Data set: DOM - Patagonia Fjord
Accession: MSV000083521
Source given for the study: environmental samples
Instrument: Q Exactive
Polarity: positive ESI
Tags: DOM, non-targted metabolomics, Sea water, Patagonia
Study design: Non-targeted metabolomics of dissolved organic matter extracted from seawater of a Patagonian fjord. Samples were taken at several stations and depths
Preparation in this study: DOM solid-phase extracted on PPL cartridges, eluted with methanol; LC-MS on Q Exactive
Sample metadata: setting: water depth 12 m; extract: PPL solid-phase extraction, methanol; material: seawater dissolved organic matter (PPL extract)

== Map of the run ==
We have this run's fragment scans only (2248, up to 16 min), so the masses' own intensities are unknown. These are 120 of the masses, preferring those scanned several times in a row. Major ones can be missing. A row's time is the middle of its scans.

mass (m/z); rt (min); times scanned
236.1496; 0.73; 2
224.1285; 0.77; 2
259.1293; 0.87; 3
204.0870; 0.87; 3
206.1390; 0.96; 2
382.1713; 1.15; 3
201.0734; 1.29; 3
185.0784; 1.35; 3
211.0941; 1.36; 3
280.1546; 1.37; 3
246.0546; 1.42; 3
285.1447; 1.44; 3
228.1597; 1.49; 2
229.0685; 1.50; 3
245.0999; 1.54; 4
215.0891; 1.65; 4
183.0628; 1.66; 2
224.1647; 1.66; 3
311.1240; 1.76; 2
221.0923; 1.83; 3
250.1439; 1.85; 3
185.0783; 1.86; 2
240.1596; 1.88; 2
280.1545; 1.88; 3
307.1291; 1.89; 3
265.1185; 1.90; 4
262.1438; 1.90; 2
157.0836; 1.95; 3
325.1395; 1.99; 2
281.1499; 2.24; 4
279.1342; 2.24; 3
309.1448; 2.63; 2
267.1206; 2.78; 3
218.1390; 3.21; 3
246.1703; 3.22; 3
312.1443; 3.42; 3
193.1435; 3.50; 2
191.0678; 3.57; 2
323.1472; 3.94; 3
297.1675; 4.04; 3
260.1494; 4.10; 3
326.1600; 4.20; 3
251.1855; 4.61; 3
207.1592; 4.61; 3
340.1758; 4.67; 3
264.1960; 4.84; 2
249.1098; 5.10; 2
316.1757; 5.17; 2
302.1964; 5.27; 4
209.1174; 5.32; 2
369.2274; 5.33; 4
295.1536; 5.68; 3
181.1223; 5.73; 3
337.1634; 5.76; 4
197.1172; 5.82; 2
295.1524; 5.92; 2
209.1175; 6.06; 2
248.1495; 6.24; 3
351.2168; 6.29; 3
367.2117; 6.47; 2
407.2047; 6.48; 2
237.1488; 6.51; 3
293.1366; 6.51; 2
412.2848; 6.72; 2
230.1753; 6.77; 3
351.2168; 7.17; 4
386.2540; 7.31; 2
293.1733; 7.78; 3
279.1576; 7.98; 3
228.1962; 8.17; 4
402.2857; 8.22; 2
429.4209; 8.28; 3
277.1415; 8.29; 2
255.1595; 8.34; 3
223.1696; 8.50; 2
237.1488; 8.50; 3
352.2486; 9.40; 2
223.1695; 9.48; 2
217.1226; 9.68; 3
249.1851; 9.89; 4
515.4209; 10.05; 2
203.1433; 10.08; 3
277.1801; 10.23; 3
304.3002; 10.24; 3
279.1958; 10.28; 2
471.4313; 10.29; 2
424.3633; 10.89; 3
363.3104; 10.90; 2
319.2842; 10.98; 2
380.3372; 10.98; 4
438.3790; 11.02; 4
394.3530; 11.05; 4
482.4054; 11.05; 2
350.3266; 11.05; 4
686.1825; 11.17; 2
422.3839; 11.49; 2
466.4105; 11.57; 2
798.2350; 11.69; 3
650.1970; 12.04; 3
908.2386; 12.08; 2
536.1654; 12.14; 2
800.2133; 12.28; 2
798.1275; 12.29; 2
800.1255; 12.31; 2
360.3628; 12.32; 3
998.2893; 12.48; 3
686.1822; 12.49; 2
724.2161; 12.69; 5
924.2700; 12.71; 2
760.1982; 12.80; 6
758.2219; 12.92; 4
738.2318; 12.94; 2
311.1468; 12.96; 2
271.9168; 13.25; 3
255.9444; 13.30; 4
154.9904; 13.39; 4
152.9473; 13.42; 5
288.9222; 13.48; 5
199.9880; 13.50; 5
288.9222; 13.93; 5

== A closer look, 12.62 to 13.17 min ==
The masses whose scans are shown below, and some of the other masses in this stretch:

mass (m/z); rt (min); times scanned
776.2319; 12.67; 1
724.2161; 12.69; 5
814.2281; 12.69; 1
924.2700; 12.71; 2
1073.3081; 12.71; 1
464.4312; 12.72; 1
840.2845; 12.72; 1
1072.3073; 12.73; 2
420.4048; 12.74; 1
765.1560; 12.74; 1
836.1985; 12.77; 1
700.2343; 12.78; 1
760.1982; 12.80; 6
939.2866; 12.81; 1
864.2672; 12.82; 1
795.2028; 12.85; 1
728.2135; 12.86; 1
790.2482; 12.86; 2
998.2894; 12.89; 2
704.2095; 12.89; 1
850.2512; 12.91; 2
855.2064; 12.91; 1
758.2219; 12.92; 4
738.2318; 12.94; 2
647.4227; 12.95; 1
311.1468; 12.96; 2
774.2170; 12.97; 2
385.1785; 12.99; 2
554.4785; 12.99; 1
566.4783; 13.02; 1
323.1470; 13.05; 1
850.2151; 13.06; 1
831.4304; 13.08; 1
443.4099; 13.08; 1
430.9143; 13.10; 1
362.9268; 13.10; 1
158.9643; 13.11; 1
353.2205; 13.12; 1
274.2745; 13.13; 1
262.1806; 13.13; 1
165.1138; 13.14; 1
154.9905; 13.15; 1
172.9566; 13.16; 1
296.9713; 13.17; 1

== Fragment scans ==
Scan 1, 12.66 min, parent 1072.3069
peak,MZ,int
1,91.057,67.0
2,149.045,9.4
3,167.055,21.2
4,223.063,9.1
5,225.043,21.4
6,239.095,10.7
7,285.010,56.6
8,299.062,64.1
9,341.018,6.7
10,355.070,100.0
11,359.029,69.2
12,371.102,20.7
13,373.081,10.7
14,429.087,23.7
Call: Reads as siloxane background ion.

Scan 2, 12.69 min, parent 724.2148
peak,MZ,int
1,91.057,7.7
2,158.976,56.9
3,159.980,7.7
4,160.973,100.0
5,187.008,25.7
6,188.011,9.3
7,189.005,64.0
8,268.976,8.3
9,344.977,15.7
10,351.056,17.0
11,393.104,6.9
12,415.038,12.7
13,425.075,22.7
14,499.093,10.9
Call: Not annotated.

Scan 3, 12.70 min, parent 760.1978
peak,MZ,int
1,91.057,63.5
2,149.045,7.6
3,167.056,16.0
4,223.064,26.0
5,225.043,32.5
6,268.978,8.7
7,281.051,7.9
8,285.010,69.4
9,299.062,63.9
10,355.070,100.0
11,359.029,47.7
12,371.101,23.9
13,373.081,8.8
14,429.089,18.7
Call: Reads as siloxane background ion.

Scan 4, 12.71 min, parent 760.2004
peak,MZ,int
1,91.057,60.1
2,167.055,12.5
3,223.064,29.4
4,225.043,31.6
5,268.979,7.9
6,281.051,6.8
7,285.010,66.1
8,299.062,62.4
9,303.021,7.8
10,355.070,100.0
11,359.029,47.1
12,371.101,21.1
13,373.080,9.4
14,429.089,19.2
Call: Reads as siloxane background ion.

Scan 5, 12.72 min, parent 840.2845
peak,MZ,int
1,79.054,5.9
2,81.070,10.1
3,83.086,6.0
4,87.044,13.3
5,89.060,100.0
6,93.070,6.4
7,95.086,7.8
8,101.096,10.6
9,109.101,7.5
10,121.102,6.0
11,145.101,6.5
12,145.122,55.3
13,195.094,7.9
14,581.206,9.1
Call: Low-mass fragments fit 145.122 C8H17O2+, 145.101 C11H13+, 109.101 C8H13+, 101.096 C6H13O+, 95.086 C7H11+, 93.070 C7H9+, 89.060 C4H9O2+, 87.044 C4H7O2+, 83.086 C6H11+, 81.070 C6H9+, 79.054 C6H7+.

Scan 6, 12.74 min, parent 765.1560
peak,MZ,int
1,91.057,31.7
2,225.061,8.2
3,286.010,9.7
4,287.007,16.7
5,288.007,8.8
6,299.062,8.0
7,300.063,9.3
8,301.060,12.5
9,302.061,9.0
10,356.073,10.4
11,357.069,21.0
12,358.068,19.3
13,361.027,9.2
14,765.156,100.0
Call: No annotation.

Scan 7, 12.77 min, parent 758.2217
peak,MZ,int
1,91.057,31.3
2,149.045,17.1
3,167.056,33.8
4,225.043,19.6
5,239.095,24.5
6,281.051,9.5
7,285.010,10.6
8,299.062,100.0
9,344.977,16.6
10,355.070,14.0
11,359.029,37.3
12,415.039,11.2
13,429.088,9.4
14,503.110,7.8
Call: Reads as siloxane background ion.

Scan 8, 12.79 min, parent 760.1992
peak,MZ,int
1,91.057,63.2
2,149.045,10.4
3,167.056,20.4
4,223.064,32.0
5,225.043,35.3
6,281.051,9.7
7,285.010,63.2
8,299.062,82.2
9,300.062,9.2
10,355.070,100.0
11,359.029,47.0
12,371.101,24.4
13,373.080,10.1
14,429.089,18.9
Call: Reads as siloxane background ion.

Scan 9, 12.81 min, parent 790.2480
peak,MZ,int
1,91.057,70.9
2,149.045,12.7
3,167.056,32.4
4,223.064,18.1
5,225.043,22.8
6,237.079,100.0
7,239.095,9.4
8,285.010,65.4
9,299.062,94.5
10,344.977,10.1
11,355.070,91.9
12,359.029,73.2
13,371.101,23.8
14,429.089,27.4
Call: Reads as siloxane background ion.

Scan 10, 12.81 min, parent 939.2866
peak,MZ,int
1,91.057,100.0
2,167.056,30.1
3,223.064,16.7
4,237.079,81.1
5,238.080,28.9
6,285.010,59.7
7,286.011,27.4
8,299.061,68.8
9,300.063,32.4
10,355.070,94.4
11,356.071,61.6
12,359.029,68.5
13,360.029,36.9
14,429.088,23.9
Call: Reads as siloxane background ion.

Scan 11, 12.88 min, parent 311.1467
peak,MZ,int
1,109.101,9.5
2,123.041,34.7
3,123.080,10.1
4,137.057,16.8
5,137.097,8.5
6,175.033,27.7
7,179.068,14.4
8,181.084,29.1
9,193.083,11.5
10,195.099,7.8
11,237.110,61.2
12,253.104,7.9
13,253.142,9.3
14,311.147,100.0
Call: Ion C14H24NaO6+, likely [M+Na]+ of C14H24O6; structure open.
Fragment ions: 109.101 = C8H13+ | 123.041 = C5H8NaO2+ | 137.057 = C6H10NaO2+ | 137.097 = C9H13O+ | 179.068 = C8H12NaO3+ | 181.084 = C8H14NaO3+ | 193.083 = C9H14NaO3+ | 195.099 = C9H16NaO3+ | 237.110 = C11H18NaO4+ | 253.104 = C11H18NaO5+ | 253.142 = C12H22NaO4+ | 311.147 = C14H24NaO6+ (precursor)

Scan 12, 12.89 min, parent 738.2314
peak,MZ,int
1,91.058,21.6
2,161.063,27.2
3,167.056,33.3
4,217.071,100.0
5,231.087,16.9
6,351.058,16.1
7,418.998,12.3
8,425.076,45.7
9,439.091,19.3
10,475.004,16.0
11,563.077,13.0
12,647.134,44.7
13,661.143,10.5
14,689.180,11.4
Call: No annotation.

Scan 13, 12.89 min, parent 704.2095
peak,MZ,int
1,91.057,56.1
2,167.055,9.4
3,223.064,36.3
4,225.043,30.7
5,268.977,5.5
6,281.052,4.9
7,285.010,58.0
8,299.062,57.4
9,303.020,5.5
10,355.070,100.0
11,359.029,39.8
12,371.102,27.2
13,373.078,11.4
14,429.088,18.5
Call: Reads as siloxane background ion.

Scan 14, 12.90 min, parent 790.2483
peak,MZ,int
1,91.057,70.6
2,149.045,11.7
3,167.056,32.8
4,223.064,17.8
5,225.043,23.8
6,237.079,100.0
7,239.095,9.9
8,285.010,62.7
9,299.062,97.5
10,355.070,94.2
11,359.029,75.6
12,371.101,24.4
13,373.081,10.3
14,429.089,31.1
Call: Reads as siloxane background ion.

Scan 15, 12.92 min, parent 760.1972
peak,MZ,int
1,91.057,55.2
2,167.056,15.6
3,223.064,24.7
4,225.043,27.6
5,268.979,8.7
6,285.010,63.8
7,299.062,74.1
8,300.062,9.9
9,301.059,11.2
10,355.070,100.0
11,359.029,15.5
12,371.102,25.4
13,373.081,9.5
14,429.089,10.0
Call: Reads as siloxane background ion.

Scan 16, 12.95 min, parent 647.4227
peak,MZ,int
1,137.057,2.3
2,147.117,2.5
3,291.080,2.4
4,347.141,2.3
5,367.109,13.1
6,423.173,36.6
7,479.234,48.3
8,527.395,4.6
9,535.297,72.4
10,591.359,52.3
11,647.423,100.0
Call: Precursor loses C4H8 to 591.359. Formula candidates: C31H59N4O10+, score 0.34.

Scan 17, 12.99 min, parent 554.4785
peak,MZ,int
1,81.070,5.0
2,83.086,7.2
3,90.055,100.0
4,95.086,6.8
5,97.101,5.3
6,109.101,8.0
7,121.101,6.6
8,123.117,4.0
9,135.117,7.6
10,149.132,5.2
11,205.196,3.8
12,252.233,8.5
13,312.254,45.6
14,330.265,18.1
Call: The ion is C33H64NO5+. Likely class: Carboxylic acids and derivatives.
Fragment ions: 81.070 = C6H9+ | 83.086 = C6H11+ | 90.055 = C3H8NO2+ | 95.086 = C7H11+ | 97.101 = C7H13+ | 109.101 = C8H13+ | 135.117 = C10H15+ | 149.132 = C11H17+ | 252.233 = C16H30NO+ | 312.254 = C18H34NO3+ | 330.265 = C18H36NO4+

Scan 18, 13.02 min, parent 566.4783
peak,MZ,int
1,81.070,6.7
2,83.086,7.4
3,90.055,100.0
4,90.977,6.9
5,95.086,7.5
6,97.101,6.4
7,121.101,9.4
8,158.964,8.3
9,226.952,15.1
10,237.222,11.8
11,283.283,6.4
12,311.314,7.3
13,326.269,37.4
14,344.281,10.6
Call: Ion C34H64NO5+, likely [M+H]+ of C34H63NO5; structure open. Likely class: Carboxylic acids and derivatives.
Candidates for C34H63NO5 [M+H]+, with the chance of each: COC(=O)CNC(=O)CC(CCCCCCCCCCC(C)C)OC(=O)CCC=CCCCCCCCC(C)C (in silico): 0.14 | not listed: 0.86
Fragment ions: 81.070 = C6H9+ | 83.086 = C6H11+ | 90.055 = C3H8NO2+ | 95.086 = C7H11+ | 97.101 = C7H13+ | 237.222 = C16H29O+ | 326.269 = C19H36NO3+

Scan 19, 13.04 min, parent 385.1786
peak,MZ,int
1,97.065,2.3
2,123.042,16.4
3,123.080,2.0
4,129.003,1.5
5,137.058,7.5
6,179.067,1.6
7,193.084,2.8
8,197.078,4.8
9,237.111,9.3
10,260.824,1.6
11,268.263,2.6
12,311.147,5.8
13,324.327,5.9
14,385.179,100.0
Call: Low-mass fragments fit 97.065 C6H9O+.

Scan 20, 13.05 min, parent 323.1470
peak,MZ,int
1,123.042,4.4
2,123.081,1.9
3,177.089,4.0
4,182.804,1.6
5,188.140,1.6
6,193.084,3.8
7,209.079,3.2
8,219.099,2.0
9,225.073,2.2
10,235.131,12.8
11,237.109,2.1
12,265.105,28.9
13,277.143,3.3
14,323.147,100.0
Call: Ion C15H24NaO6+, likely [M+Na]+ of C15H24O6; structure open.
Fragment ions: 123.042 = C5H8NaO2+ | 177.089 = C9H14NaO2+ | 193.084 = C9H14NaO3+ | 209.079 = C9H14NaO4+ | 219.099 = C11H16NaO3+ | 225.073 = C9H14NaO5+ | 235.131 = C12H20NaO3+ | 237.109 = C11H18NaO4+ | 265.105 = C12H18NaO5+ | 323.147 = C15H24NaO6+ (precursor)

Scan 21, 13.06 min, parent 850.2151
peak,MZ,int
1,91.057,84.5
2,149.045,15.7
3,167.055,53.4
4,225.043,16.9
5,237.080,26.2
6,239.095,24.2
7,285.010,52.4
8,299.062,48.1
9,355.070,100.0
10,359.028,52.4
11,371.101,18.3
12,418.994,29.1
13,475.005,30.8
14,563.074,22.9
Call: Reads as siloxane background ion.

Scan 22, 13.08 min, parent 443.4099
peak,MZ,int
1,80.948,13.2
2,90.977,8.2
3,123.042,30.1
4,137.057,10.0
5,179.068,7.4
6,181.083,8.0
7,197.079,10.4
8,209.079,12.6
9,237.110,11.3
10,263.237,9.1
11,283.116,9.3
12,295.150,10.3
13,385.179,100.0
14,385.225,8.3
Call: Ion formula probably C27H55O4+. A better scan would help confirm this. Much of the strong signal is not assigned to this ion.

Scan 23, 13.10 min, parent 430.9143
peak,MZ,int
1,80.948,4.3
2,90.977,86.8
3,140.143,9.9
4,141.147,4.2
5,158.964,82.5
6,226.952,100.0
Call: Reads as salt cluster ion.

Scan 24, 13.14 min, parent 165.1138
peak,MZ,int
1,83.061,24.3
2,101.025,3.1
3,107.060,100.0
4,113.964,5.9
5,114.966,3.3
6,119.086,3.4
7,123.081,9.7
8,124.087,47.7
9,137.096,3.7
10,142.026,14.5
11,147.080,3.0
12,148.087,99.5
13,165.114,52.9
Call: The ion is C8H13N4+.
Fragment ions: 83.061 = C4H7N2+ | 107.060 = C6H7N2+ | 124.087 = C6H10N3+ | 148.087 = C8H10N3+ | 165.114 = C8H13N4+ (precursor)

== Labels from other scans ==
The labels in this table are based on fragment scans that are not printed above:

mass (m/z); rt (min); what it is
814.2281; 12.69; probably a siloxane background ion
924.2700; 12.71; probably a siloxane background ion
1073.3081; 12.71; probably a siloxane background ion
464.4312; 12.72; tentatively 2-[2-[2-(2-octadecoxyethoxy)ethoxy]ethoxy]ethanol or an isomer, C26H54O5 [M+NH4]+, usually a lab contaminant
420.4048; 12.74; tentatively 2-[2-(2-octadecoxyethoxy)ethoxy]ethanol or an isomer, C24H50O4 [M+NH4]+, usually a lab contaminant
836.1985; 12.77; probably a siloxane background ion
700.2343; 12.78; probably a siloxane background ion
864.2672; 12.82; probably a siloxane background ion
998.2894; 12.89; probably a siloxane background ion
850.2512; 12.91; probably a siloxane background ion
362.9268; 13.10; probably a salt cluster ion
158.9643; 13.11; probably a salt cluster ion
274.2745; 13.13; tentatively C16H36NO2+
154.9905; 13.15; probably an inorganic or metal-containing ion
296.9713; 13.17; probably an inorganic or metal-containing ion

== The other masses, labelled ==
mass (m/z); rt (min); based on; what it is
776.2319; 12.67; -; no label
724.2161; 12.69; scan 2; no label
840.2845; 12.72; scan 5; no label
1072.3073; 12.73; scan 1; probably a siloxane background ion
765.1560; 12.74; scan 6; no label
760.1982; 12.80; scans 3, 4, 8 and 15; probably a siloxane background ion
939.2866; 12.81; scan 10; probably a siloxane background ion
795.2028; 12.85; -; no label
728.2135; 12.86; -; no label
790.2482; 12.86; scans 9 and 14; probably a siloxane background ion
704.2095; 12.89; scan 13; probably a siloxane background ion
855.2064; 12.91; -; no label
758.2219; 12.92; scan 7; probably a siloxane background ion
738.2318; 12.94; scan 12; no label
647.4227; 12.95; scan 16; no label
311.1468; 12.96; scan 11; probably C14H24O6 [M+Na]+
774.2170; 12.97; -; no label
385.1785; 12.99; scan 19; no label
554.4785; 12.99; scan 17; C33H64NO5+
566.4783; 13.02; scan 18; probably C34H63NO5 [M+H]+
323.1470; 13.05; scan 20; probably C15H24O6 [M+Na]+
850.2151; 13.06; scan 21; probably a siloxane background ion
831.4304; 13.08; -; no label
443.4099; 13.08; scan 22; tentatively C27H55O4+ (the spectrum may be mixed)
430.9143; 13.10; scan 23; probably a salt cluster ion
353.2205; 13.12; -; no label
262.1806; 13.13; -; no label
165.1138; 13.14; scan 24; C8H13N4+
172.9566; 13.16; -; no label